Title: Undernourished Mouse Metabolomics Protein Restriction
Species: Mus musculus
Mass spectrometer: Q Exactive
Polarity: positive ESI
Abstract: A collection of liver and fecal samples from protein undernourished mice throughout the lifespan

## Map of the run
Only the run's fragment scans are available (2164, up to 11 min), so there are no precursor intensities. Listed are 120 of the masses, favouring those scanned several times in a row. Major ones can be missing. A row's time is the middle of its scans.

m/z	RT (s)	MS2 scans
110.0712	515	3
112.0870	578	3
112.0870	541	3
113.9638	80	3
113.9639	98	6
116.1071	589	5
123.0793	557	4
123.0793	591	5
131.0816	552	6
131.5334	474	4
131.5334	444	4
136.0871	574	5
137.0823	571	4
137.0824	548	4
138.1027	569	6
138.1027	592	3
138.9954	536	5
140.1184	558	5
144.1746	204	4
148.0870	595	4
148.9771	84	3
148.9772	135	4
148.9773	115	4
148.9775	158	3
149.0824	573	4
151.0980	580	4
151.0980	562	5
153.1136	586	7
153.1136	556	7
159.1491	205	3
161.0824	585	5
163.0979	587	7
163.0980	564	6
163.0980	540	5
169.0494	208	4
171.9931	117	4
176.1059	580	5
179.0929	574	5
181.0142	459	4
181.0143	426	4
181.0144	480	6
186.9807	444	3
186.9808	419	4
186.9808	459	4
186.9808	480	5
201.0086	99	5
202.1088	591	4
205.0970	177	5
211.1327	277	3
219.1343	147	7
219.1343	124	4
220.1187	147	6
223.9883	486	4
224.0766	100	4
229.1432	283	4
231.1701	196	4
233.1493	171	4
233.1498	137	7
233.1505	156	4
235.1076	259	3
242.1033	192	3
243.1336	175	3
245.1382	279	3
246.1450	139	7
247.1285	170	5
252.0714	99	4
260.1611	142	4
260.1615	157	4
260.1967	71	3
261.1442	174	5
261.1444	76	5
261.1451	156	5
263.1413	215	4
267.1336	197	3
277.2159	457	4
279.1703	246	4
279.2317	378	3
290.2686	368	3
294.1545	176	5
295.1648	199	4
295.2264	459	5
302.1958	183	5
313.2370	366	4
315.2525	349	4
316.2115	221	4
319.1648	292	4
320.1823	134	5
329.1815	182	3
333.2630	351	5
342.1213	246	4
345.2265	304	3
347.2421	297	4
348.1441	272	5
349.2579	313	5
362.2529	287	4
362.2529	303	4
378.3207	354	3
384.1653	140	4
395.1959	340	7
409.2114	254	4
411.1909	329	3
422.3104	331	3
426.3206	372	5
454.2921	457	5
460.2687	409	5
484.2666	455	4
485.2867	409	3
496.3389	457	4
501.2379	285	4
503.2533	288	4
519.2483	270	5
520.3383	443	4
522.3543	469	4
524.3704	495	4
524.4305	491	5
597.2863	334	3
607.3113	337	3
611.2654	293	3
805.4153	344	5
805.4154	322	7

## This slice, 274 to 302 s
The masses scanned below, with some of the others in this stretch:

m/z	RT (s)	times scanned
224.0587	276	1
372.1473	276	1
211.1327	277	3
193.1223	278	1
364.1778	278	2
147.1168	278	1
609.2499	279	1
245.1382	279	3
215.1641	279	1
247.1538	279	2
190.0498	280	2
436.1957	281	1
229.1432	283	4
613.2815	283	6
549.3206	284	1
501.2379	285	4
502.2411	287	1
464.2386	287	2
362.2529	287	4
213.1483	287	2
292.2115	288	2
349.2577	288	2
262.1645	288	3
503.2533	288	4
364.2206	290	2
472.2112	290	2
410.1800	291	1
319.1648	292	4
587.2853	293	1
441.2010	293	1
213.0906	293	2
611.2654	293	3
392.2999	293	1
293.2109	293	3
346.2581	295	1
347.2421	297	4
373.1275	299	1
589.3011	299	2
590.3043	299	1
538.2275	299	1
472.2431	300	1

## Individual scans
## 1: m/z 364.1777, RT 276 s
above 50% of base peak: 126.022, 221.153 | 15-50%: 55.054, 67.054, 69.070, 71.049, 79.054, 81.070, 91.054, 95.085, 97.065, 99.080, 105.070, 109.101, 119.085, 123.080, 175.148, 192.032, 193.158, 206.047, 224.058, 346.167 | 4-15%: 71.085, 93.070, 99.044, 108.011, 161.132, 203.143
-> Ion formula probably C16H30NO6S+. Estimated probability 0.53.
Peak assignments: 346.167 C16H28NO5S+ (H2O lost); 224.058 C7H14NO5S+; 221.153 C14H21O2+; 206.047 C7H12NO4S+; 203.143 C14H19O+; 193.158 C13H21O+; 192.032 C6H10NO4S+; 175.148 C13H19+; 161.132 C12H17+; 126.022 C2H8NO3S+; 123.080 C8H11O+; 119.085 C9H11+; 109.101 C8H13+; 108.011 C2H6NO2S+; 105.070 C8H9+; 99.080 C6H11O+; 99.044 C5H7O2+; 97.065 C6H9O+; 95.085 C7H11+; 93.070 C7H9+; 91.054 C7H7+; 81.070 C6H9+; 79.054 C6H7+; 71.085 C5H11+; 71.049 C4H7O+; 69.070 C5H9+; 67.054 C5H7+; 55.054 C4H7+

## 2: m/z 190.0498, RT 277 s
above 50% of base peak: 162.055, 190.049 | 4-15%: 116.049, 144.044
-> [M+H]+ of C10H7NO3, probably Kynurenic acid, O=C(O)c1cc(=O)c2ccccc2[nH]1. Estimated probability 0.79. Class: Quinolines and derivatives.
Peak assignments: 190.049 precursor; 162.055 C9H8NO2+ (CO lost); 144.044 C9H6NO+ (CH2O2 lost); 116.049 C8H6N+ (C2H2O3 lost)
Ranked candidates for C10H7NO3 [M+H]+: Kynurenic acid, O=C(O)c1cc(=O)c2ccccc2[nH]1, p=79%; 8-hydroxy-2-quinolinecarboxylic acid, O=C(O)c1ccc2cccc(O)c2n1, p=5%; not listed, p=16%

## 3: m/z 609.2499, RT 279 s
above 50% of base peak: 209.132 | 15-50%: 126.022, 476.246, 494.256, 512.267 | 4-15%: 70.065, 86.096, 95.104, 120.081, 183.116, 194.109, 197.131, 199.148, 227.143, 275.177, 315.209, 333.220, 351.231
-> Ion formula probably C26H45N2O10S2+. Estimated probability 0.76. Class: Steroids and steroid derivatives.
Peak assignments: 512.267 C26H42NO7S+ (H3NO3S lost); 476.246 C22H38NO10+; 275.177 C13H27N2O2S+; 227.143 C16H19O+; 199.148 C15H19+; 197.131 C15H17+; 183.116 C14H15+; 126.022 C2H8NO3S+; 120.081 C8H10N+; 86.096 C5H12N+; 70.065 C4H8N+
Ranked candidates for C26H41NO10S2 [M+NH4]+: CC(CCC(=O)NCCS(=O)(=O)O)C1CCC2C3C(=O)CC4CC(=O)CCC4(C)C3CC(OS(=O)(=O)O)C12C (in silico), p=11%; CC(CCC(=O)NCCS(=O)(=O)O)C1CCC2C3C(OS(=O)(=O)O)CC4=CC(=O)CCC4(C)C3CC(O)C12C (in silico), p=4%; not listed, p=85%

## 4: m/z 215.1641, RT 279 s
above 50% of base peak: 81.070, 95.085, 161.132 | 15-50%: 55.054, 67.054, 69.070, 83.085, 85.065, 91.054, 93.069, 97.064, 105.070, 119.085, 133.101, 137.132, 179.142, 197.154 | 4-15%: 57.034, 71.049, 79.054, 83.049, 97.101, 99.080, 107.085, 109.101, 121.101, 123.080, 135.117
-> Likely formula C12H22O3 ([M+H]+, ion C12H23O3+). Estimated probability 0.86.
Peak assignments: 197.154 C12H21O2+ (H2O lost); 179.142 C12H19O+ (2 H2O lost); 161.132 C12H17+ (3 H2O lost); 137.132 C10H17+ (C2H6O3 lost); 135.117 C10H15+; 133.101 C10H13+; 121.101 C9H13+; 119.085 C9H11+; 109.101 C8H13+; 107.085 C8H11+; 105.070 C8H9+; 99.080 C6H11O+; 97.101 C7H13+; 97.064 C6H9O+; 95.085 C7H11+; 93.069 C7H9+; 91.054 C7H7+; 85.065 C5H9O+; 83.085 C6H11+; 83.049 C5H7O+; 81.070 C6H9+; 79.054 C6H7+; 71.049 C4H7O+; 69.070 C5H9+; 67.054 C5H7+; 57.034 C3H5O+; 55.054 C4H7+

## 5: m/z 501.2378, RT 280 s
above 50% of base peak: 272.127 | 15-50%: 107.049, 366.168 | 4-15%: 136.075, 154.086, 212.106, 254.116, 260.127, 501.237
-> Ion formula probably C30H33N2O5+. Estimated probability 0.76.
Peak assignments: 501.237 precursor; 366.168 C22H24NO4+; 272.127 C16H18NO3+; 260.127 C15H18NO3+; 254.116 C16H16NO2+; 212.106 C14H14NO+; 154.086 C8H12NO2+; 136.075 C8H10NO+; 107.049 C7H7O+

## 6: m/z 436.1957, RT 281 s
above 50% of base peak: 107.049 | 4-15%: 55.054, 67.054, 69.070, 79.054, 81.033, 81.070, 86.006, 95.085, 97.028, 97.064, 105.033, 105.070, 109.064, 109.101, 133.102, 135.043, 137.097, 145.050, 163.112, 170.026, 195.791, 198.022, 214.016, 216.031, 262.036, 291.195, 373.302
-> Ion formula probably C22H30NO8+. A better scan would help confirm this. Estimated probability 0.85.
Peak assignments: 291.195 C18H27O3+; 163.112 C11H15O+; 145.050 C6H9O4+; 137.097 C9H13O+; 135.043 C8H7O2+; 133.102 C10H13+; 109.101 C8H13+; 109.064 C7H9O+; 107.049 C7H7O+; 105.070 C8H9+; 105.033 C7H5O+; 97.064 C6H9O+; 97.028 C5H5O2+; 95.085 C7H11+; 81.070 C6H9+; 81.033 C5H5O+; 79.054 C6H7+; 69.070 C5H9+; 67.054 C5H7+; 55.054 C4H7+

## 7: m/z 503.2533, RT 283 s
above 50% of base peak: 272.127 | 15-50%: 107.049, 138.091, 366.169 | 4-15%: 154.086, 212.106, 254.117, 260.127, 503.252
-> Ion formula probably C30H35N2O5+. Estimated probability 0.64.
Peak assignments: 503.252 precursor; 366.169 C22H24NO4+; 272.127 C16H18NO3+; 260.127 C15H18NO3+; 254.117 C16H16NO2+; 212.106 C14H14NO+; 154.086 C8H12NO2+; 138.091 C8H12NO+; 107.049 C7H7O+

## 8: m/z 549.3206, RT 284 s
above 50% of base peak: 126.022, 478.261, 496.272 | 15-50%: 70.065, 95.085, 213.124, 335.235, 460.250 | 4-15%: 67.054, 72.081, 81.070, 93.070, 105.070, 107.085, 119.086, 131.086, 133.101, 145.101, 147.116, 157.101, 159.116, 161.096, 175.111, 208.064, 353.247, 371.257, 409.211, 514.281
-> Likely formula C26H45NO8S ([M+NH4]+, ion C26H49N2O8S+). Estimated probability 0.82. Class: Steroids and steroid derivatives.
Peak assignments: 514.281 C26H44NO7S+ (H2O + NH3 lost); 496.272 C26H42NO6S+ (2 H2O + NH3 lost); 478.261 C26H40NO5S+; 460.250 C26H38NO4S+; 371.257 C24H35O3+; 213.124 C10H17N2O3+; 208.064 C7H14NO4S+; 175.111 C12H15O+; 161.096 C11H13O+; 159.116 C12H15+; 157.101 C12H13+; 147.116 C11H15+; 145.101 C11H13+; 133.101 C10H13+; 131.086 C10H11+; 126.022 C2H8NO3S+; 119.086 C9H11+; 107.085 C8H11+; 105.070 C8H9+; 95.085 C7H11+; 93.070 C7H9+; 81.070 C6H9+; 72.081 C4H10N+; 70.065 C4H8N+; 67.054 C5H7+
Ranked candidates for C26H45NO8S [M+NH4]+: CC(CCC(=O)NCCS(=O)(=O)O)C1CCC2(O)C3C(O)CC4CC(O)CC(O)C4(C)C3CCC12C, p=7%; CC(CCC(=O)NCCS(=O)(=O)O)C1CCC2C3C(O)CC4C(O)C(O)CCC4(C)C3CC(O)C12C, p=4%; not listed, p=89%

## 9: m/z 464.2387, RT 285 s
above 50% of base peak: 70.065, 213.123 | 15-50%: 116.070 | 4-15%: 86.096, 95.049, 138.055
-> Small ions: 116.070 C5H10NO2+, 86.096 C5H12N+, 70.065 C4H8N+. Often a marker: 70.065 (proline immonium); isomers are possible. Ranked ion formulas (unconfirmed): C23H34N3O7+, score 0.41. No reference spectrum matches.

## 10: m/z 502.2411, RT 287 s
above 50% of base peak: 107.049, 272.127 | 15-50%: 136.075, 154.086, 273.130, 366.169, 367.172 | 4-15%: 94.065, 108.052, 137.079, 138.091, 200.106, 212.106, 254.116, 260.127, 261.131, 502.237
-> Ion formula probably C30H33N2O5+. The selected precursor is its M+1 isotope peak. Estimated probability 0.74.

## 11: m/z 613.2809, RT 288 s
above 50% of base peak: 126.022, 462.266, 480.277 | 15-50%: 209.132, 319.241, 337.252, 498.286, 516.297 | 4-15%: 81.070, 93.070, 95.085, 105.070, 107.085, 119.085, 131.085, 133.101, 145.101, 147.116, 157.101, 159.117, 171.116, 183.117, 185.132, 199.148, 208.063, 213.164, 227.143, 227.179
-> Ion formula C26H49N2O10S2+; adduct and structure open. Estimated probability 0.97. Class: Steroids and steroid derivatives.
Peak assignments: 516.297 C26H46NO7S+ (H3NO3S lost); 480.277 C22H42NO10+; 227.179 C17H23+; 227.143 C16H19O+; 213.164 C16H21+; 199.148 C15H19+; 185.132 C14H17+; 183.117 C14H15+; 171.116 C13H15+; 159.117 C12H15+; 157.101 C12H13+; 147.116 C11H15+; 145.101 C11H13+; 133.101 C10H13+; 131.085 C10H11+; 126.022 C2H8NO3S+; 119.085 C9H11+; 107.085 C8H11+; 105.070 C8H9+; 95.085 C7H11+; 93.070 C7H9+; 81.070 C6H9+

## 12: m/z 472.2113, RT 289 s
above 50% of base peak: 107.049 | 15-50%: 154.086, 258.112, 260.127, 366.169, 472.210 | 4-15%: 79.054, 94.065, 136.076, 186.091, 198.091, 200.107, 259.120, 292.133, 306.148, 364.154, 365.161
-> Ranked ion formulas (unconfirmed): C29H30NO5+, score 0.77. If right, neutral C29H29NO5, [M+H]+. Assuming C29H30NO5+: peaks explained: 366.169 C22H24NO4+, 364.154 C22H22NO4+, 306.148 C20H20NO2+, 292.133 C19H18NO2+, 260.127 C15H18NO3+, 258.112 C15H16NO3+, 200.107 C13H14NO+, 198.091 C13H12NO+, 186.091 C12H12NO+, 154.086 C8H12NO2+, 136.076 C8H10NO+, 107.049 C7H7O+, 94.065 C6H8N+, 79.054 C6H7+. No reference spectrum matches.

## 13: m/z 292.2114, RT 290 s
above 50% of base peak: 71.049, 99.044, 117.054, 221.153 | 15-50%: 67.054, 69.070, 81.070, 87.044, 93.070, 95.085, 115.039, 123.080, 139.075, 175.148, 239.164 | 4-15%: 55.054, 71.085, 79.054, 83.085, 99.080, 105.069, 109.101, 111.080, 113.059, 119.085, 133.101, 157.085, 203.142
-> Tentatively the lipid FA 14:1;O3 (C14H26O5, [M+NH4]+). Estimated probability 0.72.
Peak assignments: 239.164 C14H23O3+ (2 H2O + NH3 lost); 221.153 C14H21O2+; 203.142 C14H19O+; 175.148 C13H19+; 157.085 C8H13O3+; 139.075 C8H11O2+; 133.101 C10H13+; 123.080 C8H11O+; 119.085 C9H11+; 117.054 C5H9O3+; 115.039 C5H7O3+; 113.059 C6H9O2+; 111.080 C7H11O+; 109.101 C8H13+; 105.069 C8H9+; 99.080 C6H11O+; 99.044 C5H7O2+; 95.085 C7H11+; 93.070 C7H9+; 87.044 C4H7O2+; 83.085 C6H11+; 81.070 C6H9+; 79.054 C6H7+; 71.085 C5H11+; 71.049 C4H7O+; 69.070 C5H9+; 67.054 C5H7+; 55.054 C4H7+

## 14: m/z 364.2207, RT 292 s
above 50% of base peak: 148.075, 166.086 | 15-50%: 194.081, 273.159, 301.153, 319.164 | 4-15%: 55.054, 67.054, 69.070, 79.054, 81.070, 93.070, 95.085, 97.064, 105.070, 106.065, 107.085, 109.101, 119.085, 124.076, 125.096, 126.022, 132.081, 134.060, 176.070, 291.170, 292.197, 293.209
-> Small ions: 132.081 C9H10N+, 124.076 C7H10NO+, 107.085 C8H11+, 106.065 C7H8N+, 105.070 C8H9+, 95.085 C7H11+, 93.070 C7H9+, 81.070 C6H9+, 79.054 C6H7+, 69.070 C5H9+, 67.054 C5H7+, 55.054 C4H7+. No formula scored well. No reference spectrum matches.

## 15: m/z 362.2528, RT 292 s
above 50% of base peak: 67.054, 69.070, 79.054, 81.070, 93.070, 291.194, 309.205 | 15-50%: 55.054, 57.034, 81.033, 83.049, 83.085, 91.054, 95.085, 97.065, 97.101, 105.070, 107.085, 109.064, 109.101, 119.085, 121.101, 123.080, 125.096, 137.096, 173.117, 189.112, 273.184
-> Likely formula C18H32O6 ([M+NH4]+, ion C18H36NO6+). Estimated probability 0.99.
Peak assignments: 309.205 C18H29O4+ (2 H2O + NH3 lost); 291.194 C18H27O3+; 273.184 C18H25O2+; 189.112 C9H17O4+; 173.117 C9H17O3+; 137.096 C9H13O+; 125.096 C8H13O+; 123.080 C8H11O+; 121.101 C9H13+; 119.085 C9H11+; 109.101 C8H13+; 109.064 C7H9O+; 107.085 C8H11+; 105.070 C8H9+; 97.101 C7H13+; 97.065 C6H9O+; 95.085 C7H11+; 93.070 C7H9+; 91.054 C7H7+; 83.085 C6H11+; 83.049 C5H7O+; 81.070 C6H9+; 81.033 C5H5O+; 79.054 C6H7+; 69.070 C5H9+; 67.054 C5H7+; 57.034 C3H5O+; 55.054 C4H7+
Ranked candidates for C18H32O6 [M+NH4]+: delta14-10-PhytoF, CCC(O)C=CC1OC(C(O)CCCCCCCC(=O)O)CC1O, p=12%; delta14-9-PhytoF, CCC(O)C=CC(O)C1CC(O)C(CCCCCCCC(=O)O)O1, p=6%; FA 18:2+4O, CCC(O)C1CC(O)C(C=CC(O)CCCCCCCC(=O)O)O1, p=6%; delta10-13-PhytoF, CCC1OC(C(O)C=CC(O)CCCCCCCC(=O)O)CC1O, p=5%; not listed, p=71%

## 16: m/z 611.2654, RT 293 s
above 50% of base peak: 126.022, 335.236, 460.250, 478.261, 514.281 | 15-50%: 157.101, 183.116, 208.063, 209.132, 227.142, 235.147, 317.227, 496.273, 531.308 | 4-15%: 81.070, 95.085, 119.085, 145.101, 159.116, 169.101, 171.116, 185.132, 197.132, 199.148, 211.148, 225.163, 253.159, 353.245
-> Likely formula C26H43NO10S2 ([M+NH4]+, ion C26H47N2O10S2+). Estimated probability 0.85.
Peak assignments: 531.308 C26H47N2O7S+ (SO3 lost); 514.281 C26H44NO7S+ (H3NO3S lost); 496.273 C23H46NO6S2+; 460.250 C23H40O7S+•; 353.245 C16H37N2O4S+; 317.227 C24H29+; 253.159 C18H21O+; 227.142 C16H19O+; 225.163 C17H21+; 211.148 C16H19+; 208.063 C7H14NO4S+; 199.148 C15H19+; 197.132 C15H17+; 185.132 C14H17+; 183.116 C14H15+; 171.116 C13H15+; 169.101 C13H13+; 159.116 C12H15+; 157.101 C12H13+; 145.101 C11H13+; 126.022 C2H8NO3S+; 119.085 C9H11+; 95.085 C7H11+; 81.070 C6H9+
Ranked candidates for C26H43NO10S2 [M+NH4]+: CC(CCC(=O)NCCS(=O)(=O)O)C1CCC2C3C(=O)CC4CC(OS(=O)(=O)O)CCC4(C)C3CC(O)C12C (in silico), p=6%; CC(CCC(=O)NCCS(=O)(=O)O)C1CCC2C3C(OS(=O)(=O)O)CC4CC(=O)CCC4(C)C3CC(O)C12C (in silico), p=4%; not listed, p=90%

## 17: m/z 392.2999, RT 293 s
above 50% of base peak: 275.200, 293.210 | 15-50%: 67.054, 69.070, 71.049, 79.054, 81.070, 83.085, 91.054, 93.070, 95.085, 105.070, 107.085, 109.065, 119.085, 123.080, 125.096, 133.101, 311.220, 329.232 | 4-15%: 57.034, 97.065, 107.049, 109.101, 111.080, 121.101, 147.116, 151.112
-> Ion formula probably C20H42NO6+. Estimated probability 0.69.
Peak assignments: 329.232 C18H33O5+; 311.220 C18H31O4+; 293.210 C18H29O3+; 275.200 C18H27O2+; 151.112 C10H15O+; 147.116 C11H15+; 133.101 C10H13+; 125.096 C8H13O+; 123.080 C8H11O+; 121.101 C9H13+; 119.085 C9H11+; 111.080 C7H11O+; 109.101 C8H13+; 109.065 C7H9O+; 107.085 C8H11+; 107.049 C7H7O+; 105.070 C8H9+; 97.065 C6H9O+; 95.085 C7H11+; 93.070 C7H9+; 91.054 C7H7+; 83.085 C6H11+; 81.070 C6H9+; 79.054 C6H7+; 71.049 C4H7O+; 69.070 C5H9+; 67.054 C5H7+; 57.034 C3H5O+

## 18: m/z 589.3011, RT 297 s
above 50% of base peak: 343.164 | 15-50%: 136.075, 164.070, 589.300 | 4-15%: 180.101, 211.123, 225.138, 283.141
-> Tentatively C=CC1=C(C)C(CC2=NC(=Cc3[nH]c(CC4NC(=O)C(C)=C4CC)c(C)c3CCC(=O)O)C(CCC(=O)O)=C2C)NC1=O (C33H40N4O6, [M+H]+). Estimated probability 0.64. Class: Tetrapyrroles and derivatives.
Peak assignments: 589.300 precursor; 343.164 C19H23N2O4+; 225.138 C15H17N2+; 211.123 C14H15N2+; 180.101 C10H14NO2+; 164.070 C9H10NO2+; 136.075 C8H10NO+
Ranked candidates for C33H40N4O6 [M+H]+: C=CC1=C(C)C(CC2=NC(=Cc3[nH]c(CC4NC(=O)C(C)=C4CC)c(C)c3CCC(=O)O)C(CCC(=O)O)=C2C)NC1=O, p=64%; not listed, p=36%

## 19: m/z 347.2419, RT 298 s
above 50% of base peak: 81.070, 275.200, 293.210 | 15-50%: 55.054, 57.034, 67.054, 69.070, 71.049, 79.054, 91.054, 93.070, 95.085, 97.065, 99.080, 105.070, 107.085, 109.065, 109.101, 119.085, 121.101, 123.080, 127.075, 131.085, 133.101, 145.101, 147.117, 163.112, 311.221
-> Tentatively the lipid FA 18:1;O4 (C18H34O6, [M+H]+). Estimated probability 0.67.
Peak assignments: 311.221 C18H31O4+ (2 H2O lost); 293.210 C18H29O3+ (3 H2O lost); 275.200 C18H27O2+; 163.112 C11H15O+; 147.117 C11H15+; 145.101 C11H13+; 133.101 C10H13+; 131.085 C10H11+; 127.075 C7H11O2+; 123.080 C8H11O+; 121.101 C9H13+; 119.085 C9H11+; 109.101 C8H13+; 109.065 C7H9O+; 107.085 C8H11+; 105.070 C8H9+; 99.080 C6H11O+; 97.065 C6H9O+; 95.085 C7H11+; 93.070 C7H9+; 91.054 C7H7+; 81.070 C6H9+; 79.054 C6H7+; 71.049 C4H7O+; 69.070 C5H9+; 67.054 C5H7+; 57.034 C3H5O+; 55.054 C4H7+

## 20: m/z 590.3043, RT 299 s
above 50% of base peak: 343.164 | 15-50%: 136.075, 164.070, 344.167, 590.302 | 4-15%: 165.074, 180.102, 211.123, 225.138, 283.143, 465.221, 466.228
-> Tentatively C=CC1=C(C)C(CC2=NC(=Cc3[nH]c(CC4NC(=O)C(C)=C4CC)c(C)c3CCC(=O)O)C(CCC(=O)O)=C2C)NC1=O (C33H40N4O6, [M+H]+). Estimated probability 0.56. Class: Tetrapyrroles and derivatives. The selected precursor is its M+1 isotope peak.

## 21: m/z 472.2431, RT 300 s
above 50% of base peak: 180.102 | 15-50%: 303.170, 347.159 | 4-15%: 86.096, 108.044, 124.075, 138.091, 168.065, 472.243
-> Ion formula probably C25H34N3O6+. A better scan would help confirm this. Estimated probability 0.72.
Peak assignments: 472.243 precursor; 347.159 C18H23N2O5+; 303.170 C17H23N2O3+; 180.102 C10H14NO2+; 168.065 C8H10NO3+; 138.091 C8H12NO+; 124.075 C7H10NO+; 108.044 C6H6NO+; 86.096 C5H12N+

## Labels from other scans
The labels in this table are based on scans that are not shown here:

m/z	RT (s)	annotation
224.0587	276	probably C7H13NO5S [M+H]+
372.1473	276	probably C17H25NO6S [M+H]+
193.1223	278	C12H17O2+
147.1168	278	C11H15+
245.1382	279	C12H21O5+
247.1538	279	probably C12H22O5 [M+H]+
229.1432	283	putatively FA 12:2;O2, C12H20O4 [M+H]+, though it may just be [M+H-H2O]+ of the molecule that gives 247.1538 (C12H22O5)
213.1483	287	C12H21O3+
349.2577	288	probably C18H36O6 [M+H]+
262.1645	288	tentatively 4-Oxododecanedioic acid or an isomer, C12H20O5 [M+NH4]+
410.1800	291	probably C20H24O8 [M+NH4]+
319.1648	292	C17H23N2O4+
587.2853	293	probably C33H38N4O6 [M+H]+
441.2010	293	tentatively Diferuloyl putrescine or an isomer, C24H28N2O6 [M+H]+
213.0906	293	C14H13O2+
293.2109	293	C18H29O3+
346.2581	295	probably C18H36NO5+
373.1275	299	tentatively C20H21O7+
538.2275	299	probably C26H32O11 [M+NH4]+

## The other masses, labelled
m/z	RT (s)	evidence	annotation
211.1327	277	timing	probably [M+H-2H2O]+ of the molecule that gives 247.1538 (C12H22O5)
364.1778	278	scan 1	tentatively C16H30NO6S+
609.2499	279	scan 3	tentatively C26H45N2O10S2+
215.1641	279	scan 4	probably C12H22O3 [M+H]+
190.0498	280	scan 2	likely Kynurenic acid, C10H7NO3 [M+H]+
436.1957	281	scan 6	tentatively C22H30NO8+
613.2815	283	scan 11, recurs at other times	C26H49N2O10S2+ (perhaps background, or a peak's tail)
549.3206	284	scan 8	probably C26H45NO8S [M+NH4]+
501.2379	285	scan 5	tentatively C30H33N2O5+
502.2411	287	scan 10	perhaps an isotope peak of C30H33N2O5+
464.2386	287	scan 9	unknown
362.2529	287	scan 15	probably C18H32O6 [M+NH4]+
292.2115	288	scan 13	tentatively FA 14:1;O3, C14H26O5 [M+NH4]+
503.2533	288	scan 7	tentatively C30H35N2O5+
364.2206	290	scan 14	unknown
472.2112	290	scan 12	unknown
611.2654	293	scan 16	probably C26H43NO10S2 [M+NH4]+
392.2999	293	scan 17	tentatively C20H42NO6+
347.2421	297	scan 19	tentatively FA 18:1;O4, C18H34O6 [M+H]+
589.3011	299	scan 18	tentatively C=CC1=C(C)C(CC2=NC(=Cc3[nH]c(CC4NC(=O)C(C)=C4CC)c(C)c3CCC(=O)O)C(CCC(=O)O)=C2C)NC1=O, C33H40N4O6 [M+H]+
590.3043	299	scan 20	perhaps an isotope peak of C33H41N4O6+
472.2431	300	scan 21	tentatively C25H34N3O6+

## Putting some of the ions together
- At 279 s, 2 masses probably come from one molecule, C12H22O5: 247.1538 [M+H]+ and 211.1327 [M+H-2H2O]+.